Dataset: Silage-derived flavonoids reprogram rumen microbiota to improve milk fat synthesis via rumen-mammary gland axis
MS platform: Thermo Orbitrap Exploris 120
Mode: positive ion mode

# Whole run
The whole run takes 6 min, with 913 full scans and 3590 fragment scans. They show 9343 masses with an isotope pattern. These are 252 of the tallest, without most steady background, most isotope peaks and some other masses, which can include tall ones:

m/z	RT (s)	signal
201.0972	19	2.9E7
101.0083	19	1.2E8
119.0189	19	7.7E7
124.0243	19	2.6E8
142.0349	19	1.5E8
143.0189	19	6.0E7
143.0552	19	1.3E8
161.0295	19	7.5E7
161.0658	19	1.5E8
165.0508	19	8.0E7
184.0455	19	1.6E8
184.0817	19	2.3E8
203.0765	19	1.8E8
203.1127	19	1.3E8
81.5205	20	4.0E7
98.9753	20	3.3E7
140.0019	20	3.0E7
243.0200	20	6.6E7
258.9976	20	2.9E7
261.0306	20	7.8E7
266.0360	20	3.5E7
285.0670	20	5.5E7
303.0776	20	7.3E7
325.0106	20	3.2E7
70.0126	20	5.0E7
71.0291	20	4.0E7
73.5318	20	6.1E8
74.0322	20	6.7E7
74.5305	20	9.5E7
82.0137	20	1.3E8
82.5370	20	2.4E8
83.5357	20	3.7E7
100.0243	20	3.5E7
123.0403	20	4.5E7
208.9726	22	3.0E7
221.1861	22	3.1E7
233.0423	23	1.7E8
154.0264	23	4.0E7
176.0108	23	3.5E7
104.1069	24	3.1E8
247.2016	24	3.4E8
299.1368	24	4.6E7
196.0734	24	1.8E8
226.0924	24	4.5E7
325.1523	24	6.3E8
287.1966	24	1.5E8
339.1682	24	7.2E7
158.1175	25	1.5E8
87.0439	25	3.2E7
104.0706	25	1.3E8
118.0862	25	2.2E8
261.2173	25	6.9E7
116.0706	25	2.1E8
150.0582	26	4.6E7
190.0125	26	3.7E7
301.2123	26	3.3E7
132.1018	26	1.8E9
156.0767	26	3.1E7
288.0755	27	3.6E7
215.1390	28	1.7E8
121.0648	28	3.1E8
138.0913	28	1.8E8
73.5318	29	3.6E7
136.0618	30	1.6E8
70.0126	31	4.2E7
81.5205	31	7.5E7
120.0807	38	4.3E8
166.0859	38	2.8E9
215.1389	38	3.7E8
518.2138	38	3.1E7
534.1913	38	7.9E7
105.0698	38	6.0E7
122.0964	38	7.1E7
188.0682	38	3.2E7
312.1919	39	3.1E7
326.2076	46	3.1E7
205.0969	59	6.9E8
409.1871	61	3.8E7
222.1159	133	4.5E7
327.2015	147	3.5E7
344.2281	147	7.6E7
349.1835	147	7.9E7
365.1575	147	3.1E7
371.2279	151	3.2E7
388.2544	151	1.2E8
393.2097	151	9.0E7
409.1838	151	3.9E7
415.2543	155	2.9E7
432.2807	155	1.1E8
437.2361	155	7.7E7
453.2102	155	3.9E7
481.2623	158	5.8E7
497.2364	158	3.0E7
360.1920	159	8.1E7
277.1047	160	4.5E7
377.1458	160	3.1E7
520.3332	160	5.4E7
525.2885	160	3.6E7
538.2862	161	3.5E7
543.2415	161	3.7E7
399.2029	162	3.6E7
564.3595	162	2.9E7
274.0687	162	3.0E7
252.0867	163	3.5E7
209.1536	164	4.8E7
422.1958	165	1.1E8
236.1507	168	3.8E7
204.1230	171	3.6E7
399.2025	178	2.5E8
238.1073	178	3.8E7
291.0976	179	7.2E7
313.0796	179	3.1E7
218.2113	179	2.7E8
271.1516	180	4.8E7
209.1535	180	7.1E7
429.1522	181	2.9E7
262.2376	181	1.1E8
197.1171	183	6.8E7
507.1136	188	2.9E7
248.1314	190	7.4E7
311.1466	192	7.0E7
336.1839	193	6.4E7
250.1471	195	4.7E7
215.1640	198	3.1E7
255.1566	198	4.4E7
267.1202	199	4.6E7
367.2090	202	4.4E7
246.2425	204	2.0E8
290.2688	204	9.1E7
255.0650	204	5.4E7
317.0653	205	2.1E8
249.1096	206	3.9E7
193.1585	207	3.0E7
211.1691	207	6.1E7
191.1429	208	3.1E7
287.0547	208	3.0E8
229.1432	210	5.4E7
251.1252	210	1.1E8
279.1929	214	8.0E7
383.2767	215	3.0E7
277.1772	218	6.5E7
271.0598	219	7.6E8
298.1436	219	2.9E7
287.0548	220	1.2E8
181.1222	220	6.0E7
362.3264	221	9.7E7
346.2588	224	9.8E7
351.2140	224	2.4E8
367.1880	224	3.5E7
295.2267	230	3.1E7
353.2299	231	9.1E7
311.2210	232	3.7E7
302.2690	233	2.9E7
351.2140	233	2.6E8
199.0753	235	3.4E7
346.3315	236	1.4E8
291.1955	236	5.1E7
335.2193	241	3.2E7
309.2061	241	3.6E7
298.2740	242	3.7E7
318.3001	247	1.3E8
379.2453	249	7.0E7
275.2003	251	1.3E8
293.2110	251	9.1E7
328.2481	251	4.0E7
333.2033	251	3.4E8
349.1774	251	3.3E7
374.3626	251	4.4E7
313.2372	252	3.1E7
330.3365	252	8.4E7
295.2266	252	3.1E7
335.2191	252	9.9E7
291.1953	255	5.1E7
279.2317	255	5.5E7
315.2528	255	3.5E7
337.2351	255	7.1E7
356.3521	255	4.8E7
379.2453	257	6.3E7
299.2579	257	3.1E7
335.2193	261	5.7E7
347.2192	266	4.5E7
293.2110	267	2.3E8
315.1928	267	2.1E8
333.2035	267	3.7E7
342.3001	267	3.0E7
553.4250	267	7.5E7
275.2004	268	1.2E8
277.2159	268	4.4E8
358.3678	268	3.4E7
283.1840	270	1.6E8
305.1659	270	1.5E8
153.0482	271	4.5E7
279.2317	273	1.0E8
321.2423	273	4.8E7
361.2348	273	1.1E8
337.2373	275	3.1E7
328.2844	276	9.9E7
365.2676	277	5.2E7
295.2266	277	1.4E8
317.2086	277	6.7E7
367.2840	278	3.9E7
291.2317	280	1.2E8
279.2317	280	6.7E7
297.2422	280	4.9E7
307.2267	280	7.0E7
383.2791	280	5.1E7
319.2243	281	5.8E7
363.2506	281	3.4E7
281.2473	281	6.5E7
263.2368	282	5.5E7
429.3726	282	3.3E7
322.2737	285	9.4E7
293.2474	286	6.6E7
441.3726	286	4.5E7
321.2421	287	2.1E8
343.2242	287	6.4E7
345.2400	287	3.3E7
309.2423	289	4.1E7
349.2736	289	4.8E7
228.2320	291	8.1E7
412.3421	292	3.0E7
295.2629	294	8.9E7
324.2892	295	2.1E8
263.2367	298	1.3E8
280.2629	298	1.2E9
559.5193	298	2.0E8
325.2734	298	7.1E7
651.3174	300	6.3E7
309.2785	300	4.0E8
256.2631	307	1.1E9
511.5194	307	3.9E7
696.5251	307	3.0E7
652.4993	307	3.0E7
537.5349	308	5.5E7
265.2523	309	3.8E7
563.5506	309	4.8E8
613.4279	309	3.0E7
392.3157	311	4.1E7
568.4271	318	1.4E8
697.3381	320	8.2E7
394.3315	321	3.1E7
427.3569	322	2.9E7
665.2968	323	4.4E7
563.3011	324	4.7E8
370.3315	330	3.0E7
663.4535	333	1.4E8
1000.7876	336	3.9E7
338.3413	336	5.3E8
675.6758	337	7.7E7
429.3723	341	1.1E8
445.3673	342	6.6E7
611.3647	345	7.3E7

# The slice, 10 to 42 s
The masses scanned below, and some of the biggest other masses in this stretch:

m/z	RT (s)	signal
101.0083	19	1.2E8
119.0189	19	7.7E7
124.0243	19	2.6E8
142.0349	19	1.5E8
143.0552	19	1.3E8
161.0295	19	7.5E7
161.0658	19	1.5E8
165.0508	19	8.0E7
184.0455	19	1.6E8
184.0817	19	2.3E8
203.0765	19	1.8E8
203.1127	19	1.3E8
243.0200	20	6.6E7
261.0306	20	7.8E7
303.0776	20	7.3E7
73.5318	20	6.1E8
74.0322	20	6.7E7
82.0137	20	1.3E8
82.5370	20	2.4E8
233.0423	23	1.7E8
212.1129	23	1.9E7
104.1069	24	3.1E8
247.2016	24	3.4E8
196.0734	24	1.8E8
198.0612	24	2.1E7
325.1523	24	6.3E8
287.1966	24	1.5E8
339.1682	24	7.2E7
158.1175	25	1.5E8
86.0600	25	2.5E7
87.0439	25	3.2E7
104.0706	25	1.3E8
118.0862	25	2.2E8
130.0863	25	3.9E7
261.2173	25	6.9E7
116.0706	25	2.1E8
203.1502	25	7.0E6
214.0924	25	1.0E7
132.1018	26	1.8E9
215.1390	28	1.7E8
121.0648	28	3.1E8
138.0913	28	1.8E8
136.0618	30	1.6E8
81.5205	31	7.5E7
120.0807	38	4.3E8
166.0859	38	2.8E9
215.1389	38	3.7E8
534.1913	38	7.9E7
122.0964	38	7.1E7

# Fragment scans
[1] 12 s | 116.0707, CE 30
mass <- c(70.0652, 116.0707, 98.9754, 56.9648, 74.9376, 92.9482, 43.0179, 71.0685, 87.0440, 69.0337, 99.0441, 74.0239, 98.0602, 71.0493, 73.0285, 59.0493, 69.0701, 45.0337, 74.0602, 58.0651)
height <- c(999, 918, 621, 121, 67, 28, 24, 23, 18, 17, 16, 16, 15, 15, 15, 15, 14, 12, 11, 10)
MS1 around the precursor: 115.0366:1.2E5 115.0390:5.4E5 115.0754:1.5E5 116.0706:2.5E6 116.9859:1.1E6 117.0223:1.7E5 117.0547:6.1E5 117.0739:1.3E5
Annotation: C5H10NO2+; most likely C5H9NO2 as [M+H]+. No structure assigned. Confidence 0.97. Class: Carboxylic acids and derivatives.
Peak formulas, by exact mass: 70.0652: C4H8N+ (CH2O2 lost) | 116.0707: precursor
Chance of each structure for C5H9NO2 [M+H]+: 41% Proline, O=C(O)C1CCCN1 | 3% Allylglycine, C=CCC(N)C(=O)O | 56% not listed

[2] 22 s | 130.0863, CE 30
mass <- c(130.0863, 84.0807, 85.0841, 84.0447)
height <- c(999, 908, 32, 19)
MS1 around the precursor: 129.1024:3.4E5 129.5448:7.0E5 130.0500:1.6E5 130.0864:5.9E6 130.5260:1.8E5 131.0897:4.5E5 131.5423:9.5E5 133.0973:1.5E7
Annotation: C6H12NO2+; most likely C6H11NO2 as [M+H]+. No structure assigned. Confidence 0.94. Class: Carboxylic acids and derivatives.
Peak formulas, by exact mass: 84.0807: C5H10N+ (CH2O2 lost) | 130.0863: precursor
Chance of each structure for C6H11NO2 [M+H]+: 19% Pipecolic acid, O=C(O)C1CCCCN1 | 5% N-Methyl-L-proline, CN1CCCC1C(=O)O | 3% cycloleucine, NC1(C(=O)O)CCCC1 | 73% not listed

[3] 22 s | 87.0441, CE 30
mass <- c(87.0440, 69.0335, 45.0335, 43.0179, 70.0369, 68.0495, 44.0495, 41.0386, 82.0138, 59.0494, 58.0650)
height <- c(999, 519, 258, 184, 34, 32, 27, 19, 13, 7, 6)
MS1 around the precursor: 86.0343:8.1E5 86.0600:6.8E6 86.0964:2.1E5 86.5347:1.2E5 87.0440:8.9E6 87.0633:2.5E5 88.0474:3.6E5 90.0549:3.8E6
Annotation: Ion formula C4H7O2+; adduct and structure open. Confidence 1.00.
Peak formulas, by exact mass: 43.0179: C2H3O+ (C2H4O lost) | 45.0335: C2H5O+ (C2H2O lost) | 69.0335: C4H5O+ (H2O lost) | 87.0440: precursor

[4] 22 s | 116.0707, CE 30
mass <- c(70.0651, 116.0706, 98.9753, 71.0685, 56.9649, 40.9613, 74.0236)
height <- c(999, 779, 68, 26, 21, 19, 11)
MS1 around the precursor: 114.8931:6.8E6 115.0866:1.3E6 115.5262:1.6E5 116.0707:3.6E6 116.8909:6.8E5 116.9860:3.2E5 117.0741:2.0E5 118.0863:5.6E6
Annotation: [M+H]+ of C5H9NO2; a weak lead is Proline, O=C(O)C1CCCN1 or something close to it. Confidence 0.62. Class: Carboxylic acids and derivatives.
Peak formulas, by exact mass: 70.0651: C4H8N+ (CH2O2 lost) | 116.0706: precursor
Chance of each structure for C5H9NO2 [M+H]+: 23% Proline, O=C(O)C1CCCN1 | 77% not listed

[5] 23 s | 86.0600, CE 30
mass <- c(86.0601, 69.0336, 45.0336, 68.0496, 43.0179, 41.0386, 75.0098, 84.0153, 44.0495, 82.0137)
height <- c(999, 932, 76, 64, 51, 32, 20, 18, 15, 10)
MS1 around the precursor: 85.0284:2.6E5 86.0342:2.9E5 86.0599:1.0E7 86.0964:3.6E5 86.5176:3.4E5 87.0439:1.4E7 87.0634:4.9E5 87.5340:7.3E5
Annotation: Ion formula C4H8NO+; adduct and structure open. Confidence 1.00.
Peak formulas, by exact mass: 43.0179: C2H3O+ (C2H5N lost) | 45.0336: C2H5O+ (C2H3N lost) | 68.0496: C4H6N+ (H2O lost) | 69.0336: C4H5O+ (NH3 lost) | 86.0601: precursor

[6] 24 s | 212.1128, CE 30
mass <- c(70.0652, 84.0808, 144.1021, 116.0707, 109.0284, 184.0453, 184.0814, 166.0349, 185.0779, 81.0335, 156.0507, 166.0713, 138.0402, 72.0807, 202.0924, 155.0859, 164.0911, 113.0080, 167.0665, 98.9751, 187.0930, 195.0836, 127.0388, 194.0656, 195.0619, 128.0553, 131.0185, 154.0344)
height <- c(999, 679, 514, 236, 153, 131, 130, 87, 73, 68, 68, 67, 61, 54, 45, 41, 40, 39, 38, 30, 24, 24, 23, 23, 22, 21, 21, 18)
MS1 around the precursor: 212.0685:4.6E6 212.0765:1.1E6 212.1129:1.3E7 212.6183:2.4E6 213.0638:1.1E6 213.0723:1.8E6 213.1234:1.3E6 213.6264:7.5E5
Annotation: Best ion formula, uncertain: C7H18NO6+. Confidence 0.89.
Peak formulas, by exact mass: 81.0335: C5H5O+ | 109.0284: C6H5O2+ | 156.0507: C3H10NO6+ (C4H8 lost) | 164.0911: C6H14NO4+ (CH4O2 lost) | 166.0713: C5H12NO5+ (C2H6O lost) | 184.0814: C5H14NO6+ (C2H4 lost)

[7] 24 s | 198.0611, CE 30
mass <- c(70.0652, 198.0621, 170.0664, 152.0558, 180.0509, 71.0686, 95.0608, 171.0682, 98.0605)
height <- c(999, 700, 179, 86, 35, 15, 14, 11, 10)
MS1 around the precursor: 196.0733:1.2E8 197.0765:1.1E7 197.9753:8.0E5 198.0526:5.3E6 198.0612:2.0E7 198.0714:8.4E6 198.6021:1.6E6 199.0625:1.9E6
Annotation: The ion is best explained as C5H12NO7+.
Peak formulas, by exact mass: 152.0558: C4H10NO5+ (CH2O2 lost) | 170.0664: C4H12NO6+ (CO lost) | 198.0621: precursor

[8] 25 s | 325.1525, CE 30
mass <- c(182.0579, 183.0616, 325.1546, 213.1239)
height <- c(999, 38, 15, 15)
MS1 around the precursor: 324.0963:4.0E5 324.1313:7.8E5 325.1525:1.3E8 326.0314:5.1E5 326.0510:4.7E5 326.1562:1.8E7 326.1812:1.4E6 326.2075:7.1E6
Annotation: Ion formula C14H26KN2O4+; adduct and structure open. This ion alone may not settle the call. Confidence 0.97.
Peak formulas, by exact mass: 182.0579: C7H13KNO2+ | 325.1546: precursor

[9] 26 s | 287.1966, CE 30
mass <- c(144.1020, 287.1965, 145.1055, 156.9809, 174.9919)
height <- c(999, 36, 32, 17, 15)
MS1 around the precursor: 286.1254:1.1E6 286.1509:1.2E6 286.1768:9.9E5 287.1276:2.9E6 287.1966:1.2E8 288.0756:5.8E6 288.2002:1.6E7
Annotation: Ion formula C14H27N2O4+; adduct and structure open. Confidence 0.98. Class: Carboxylic acids and derivatives.
Peak formulas, by exact mass: 144.1020: C7H14NO2+ | 287.1965: precursor

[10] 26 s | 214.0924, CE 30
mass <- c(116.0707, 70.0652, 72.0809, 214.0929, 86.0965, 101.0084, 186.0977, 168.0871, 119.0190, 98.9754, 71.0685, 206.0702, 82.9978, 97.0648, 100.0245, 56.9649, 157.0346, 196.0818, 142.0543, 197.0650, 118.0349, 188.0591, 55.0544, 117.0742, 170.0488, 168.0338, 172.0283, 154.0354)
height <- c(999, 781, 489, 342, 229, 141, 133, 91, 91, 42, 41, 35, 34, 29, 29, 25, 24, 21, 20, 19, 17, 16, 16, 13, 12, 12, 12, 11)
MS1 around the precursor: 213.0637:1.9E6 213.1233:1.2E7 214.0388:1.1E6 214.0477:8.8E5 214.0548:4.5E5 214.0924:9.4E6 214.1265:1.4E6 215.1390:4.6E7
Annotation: Precursor ion composition C6H16NO7+; no structure assigned.
Peak formulas, by exact mass: 168.0871: C5H14NO5+ (CH2O2 lost) | 214.0929: precursor

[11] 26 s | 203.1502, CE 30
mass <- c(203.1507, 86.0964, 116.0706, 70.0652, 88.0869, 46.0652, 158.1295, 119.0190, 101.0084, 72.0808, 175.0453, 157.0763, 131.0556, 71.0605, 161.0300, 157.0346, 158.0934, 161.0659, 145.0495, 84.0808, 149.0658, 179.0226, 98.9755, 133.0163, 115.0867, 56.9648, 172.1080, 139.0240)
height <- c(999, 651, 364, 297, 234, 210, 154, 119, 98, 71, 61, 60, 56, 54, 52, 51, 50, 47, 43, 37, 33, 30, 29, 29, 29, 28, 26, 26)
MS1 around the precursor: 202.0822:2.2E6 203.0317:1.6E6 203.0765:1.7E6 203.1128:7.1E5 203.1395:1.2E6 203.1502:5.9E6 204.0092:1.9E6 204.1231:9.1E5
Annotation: C8H19N4O2+; most likely C8H18N4O2 as [M+H]+. No structure assigned. Confidence 0.91. Class: Carboxylic acids and derivatives.
Peak formulas, by exact mass: 46.0652: C2H8N+ | 70.0652: C4H8N+ | 71.0605: C3H7N2+ | 72.0808: C4H10N+ | 84.0808: C5H10N+ | 86.0964: C5H12N+ | 88.0869: C3H10N3+ | 115.0867: C5H11N2O+ (C3H8N2O lost) | 116.0706: C5H10NO2+ (C3H9N3 lost) | 158.0934: C6H12N3O2+ (C2H7N lost) | 158.1295: C7H16N3O+ (CH3NO lost) | 172.1080: C7H14N3O2+ (CH5N lost) | 203.1507: precursor
Chance of each structure for C8H18N4O2 [M+H]+: 19% Symmetric dimethylarginine, CN=C(NC)NCCCC(N)C(=O)O | 81% not listed

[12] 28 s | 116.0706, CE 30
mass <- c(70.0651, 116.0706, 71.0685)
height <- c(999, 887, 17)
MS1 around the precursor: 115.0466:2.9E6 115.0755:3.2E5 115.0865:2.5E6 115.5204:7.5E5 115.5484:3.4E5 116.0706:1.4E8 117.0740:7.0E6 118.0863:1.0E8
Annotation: Ion formula C5H10NO2+; adduct and structure open. Confidence 1.00. Class: Carboxylic acids and derivatives. Possibly formed in the source.
Peak formulas, by exact mass: 70.0651: C4H8N+ (CH2O2 lost) | 116.0706: precursor

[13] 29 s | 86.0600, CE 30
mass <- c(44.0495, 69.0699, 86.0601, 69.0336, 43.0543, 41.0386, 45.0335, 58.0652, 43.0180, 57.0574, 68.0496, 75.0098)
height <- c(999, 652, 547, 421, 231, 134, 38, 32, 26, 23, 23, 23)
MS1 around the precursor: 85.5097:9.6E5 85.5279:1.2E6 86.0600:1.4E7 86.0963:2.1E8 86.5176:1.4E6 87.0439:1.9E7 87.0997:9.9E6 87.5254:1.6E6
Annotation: C4H8NO+; most likely C4H7NO as [M+H]+. No structure assigned. Confidence 0.98.
Peak formulas, by exact mass: 41.0386: C3H5+ (CH3NO lost) | 43.0543: C3H7+ (HNCO lost) | 44.0495: C2H6N+ (C2H2O lost) | 69.0336: C4H5O+ (NH3 lost) | 86.0601: precursor

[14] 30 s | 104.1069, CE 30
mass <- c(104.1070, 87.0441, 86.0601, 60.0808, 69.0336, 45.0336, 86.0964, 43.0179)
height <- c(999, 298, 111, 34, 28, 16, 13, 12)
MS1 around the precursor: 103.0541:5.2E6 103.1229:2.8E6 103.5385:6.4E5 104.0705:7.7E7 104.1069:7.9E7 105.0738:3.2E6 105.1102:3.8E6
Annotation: Ion formula C5H14NO+; adduct and structure open. This scan alone may not settle the call. The spectrum may be mixed.

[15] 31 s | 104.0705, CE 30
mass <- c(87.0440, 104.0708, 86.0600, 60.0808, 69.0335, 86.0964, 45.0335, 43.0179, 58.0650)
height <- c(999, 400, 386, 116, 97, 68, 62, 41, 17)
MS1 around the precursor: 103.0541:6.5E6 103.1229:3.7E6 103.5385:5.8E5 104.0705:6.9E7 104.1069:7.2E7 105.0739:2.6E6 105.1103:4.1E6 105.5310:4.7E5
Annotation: [M+H]+ of C4H9NO2, probably gamma-Aminobutyric acid, NCCCC(=O)O. Confidence 0.73. The spectrum may be mixed.
Peak formulas, by exact mass: 43.0179: C2H3O+ (C2H7NO lost) | 45.0335: C2H5O+ (C2H5NO lost) | 60.0808: C3H10N+ (CO2 lost) | 69.0335: C4H5O+ (H2O + NH3 lost) | 86.0600: C4H8NO+ (H2O lost) | 87.0440: C4H7O2+ (NH3 lost) | 104.0708: precursor
Chance of each structure for C4H9NO2 [M+H]+: 73% gamma-Aminobutyric acid, NCCCC(=O)O | 27% not listed

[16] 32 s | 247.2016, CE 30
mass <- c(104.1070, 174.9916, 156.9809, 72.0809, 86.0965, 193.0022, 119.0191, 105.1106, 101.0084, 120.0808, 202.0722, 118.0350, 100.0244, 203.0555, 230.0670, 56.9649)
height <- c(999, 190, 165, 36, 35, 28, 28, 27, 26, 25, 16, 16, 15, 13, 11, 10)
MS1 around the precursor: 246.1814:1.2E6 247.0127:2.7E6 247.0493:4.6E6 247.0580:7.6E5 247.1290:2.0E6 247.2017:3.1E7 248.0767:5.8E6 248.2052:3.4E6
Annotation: Candidate ion formulas, none certain: C12H27N2O3+, score 0.45. Fragments with one fitting formula: 104.1070 C5H14NO+.

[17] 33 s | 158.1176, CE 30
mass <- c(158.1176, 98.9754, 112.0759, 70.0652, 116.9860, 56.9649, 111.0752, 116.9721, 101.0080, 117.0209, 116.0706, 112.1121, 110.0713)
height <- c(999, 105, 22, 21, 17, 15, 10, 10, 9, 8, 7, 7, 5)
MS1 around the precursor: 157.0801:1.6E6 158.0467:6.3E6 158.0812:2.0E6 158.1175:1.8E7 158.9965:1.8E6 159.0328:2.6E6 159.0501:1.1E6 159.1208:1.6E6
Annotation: C8H16NO2+; most likely C8H15NO2 as [M+H]+. No structure assigned.

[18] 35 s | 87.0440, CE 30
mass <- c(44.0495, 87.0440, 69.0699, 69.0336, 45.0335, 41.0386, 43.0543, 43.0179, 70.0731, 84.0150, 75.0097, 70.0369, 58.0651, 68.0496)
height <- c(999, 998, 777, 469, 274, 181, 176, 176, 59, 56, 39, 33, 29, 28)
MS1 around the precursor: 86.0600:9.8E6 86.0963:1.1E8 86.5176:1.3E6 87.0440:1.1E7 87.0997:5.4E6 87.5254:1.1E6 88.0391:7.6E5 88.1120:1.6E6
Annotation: Appears at about the same time as scan 15, and the two masses fit one molecule, C4H9NO2, as [M+H]+ there and [M+H-NH3]+ here. The ion is then C4H7O2+.

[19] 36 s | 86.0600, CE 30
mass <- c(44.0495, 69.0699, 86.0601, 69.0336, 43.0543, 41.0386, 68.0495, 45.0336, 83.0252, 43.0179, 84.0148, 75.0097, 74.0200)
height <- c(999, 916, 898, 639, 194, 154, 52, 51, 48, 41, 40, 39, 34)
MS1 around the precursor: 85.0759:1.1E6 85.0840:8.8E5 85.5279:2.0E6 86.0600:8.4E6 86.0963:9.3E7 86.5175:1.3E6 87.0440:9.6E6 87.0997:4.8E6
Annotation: C4H8NO+; most likely C4H7NO as [M+H]+. No structure assigned. Confidence 0.87. The spectrum may be mixed.
Peak formulas, by exact mass: 41.0386: C3H5+ (CH3NO lost) | 43.0179: C2H3O+ (C2H5N lost) | 43.0543: C3H7+ (HNCO lost) | 44.0495: C2H6N+ (C2H2O lost) | 45.0336: C2H5O+ (C2H3N lost) | 68.0495: C4H6N+ (H2O lost) | 69.0336: C4H5O+ (NH3 lost) | 86.0601: precursor
Chance of each structure for C4H7NO [M+H]+: 10% pyrrolidin-3-one, O=C1CCNC1 | 3% 2-methylazetidin-3-one, CC1NCC1=O | 87% not listed

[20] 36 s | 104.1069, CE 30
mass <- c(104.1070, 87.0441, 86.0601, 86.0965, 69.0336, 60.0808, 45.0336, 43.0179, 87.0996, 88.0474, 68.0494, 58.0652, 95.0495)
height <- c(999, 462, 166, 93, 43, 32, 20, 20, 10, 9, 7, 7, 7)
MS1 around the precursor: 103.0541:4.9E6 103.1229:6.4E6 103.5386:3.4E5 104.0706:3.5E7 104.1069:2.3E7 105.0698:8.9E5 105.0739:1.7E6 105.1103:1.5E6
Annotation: Ion formula C5H14NO+; adduct and structure open. The spectrum may be mixed.

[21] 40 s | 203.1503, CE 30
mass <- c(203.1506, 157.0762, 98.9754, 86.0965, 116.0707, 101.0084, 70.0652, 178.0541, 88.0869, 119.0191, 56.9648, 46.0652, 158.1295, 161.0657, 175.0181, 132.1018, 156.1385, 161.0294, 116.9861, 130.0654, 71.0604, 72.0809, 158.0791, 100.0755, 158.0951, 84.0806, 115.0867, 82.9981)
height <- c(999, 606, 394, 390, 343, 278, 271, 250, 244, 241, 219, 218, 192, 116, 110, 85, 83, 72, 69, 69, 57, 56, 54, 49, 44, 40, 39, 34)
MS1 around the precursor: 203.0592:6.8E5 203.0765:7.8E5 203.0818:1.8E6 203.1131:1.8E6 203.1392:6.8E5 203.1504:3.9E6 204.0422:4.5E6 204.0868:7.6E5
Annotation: Best ion formula, uncertain: C8H19N4O2+. The spectrum may be mixed.

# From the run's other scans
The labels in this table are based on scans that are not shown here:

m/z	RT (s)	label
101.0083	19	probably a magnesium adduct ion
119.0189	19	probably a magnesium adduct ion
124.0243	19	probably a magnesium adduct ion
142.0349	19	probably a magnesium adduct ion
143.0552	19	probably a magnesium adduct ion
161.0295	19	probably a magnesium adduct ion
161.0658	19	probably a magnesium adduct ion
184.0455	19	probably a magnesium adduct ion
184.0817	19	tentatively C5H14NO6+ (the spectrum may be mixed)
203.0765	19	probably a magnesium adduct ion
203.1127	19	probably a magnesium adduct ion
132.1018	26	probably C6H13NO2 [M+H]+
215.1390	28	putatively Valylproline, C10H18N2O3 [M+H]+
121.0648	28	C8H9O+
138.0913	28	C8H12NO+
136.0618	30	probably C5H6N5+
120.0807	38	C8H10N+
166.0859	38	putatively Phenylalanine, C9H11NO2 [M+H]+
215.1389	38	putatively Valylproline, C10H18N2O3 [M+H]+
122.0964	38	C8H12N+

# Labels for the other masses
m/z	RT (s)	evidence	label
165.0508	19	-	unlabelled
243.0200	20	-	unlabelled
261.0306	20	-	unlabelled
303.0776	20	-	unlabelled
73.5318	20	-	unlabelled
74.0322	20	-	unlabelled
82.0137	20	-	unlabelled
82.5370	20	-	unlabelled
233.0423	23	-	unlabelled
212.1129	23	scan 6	tentatively C7H18NO6+
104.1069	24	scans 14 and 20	probably C5H14NO+ (the spectrum may be mixed)
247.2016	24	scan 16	unlabelled
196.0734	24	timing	probably [M+K]+ of the molecule that gives 158.1175 (C8H15NO2)
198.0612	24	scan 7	C5H12NO7+
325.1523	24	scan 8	probably C14H26KN2O4+
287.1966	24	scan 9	C14H27N2O4+
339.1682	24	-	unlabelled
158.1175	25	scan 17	probably C8H15NO2 [M+H]+
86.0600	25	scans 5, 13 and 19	probably C4H7NO [M+H]+
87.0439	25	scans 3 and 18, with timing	probably [M+H-NH3]+ of the molecule that gives 104.0706 (likely gamma-Aminobutyric acid)
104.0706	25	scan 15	likely gamma-Aminobutyric acid, C4H9NO2 [M+H]+ (the spectrum may be mixed)
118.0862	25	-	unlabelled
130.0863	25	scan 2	probably C6H11NO2 [M+H]+
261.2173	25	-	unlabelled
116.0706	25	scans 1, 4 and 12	tentatively Proline or an isomer, C5H9NO2 [M+H]+
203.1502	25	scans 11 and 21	probably C8H18N4O2 [M+H]+
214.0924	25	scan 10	C6H16NO7+
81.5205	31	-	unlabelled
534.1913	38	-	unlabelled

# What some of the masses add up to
- At 25 s, 2 masses probably come from one molecule, C8H15NO2: 158.1175 [M+H]+ and 196.0734 [M+K]+.
- At 25 s, 2 masses probably come from one molecule, likely gamma-Aminobutyric acid (C4H9NO2): 104.0706 [M+H]+ and 87.0439 [M+H-NH3]+.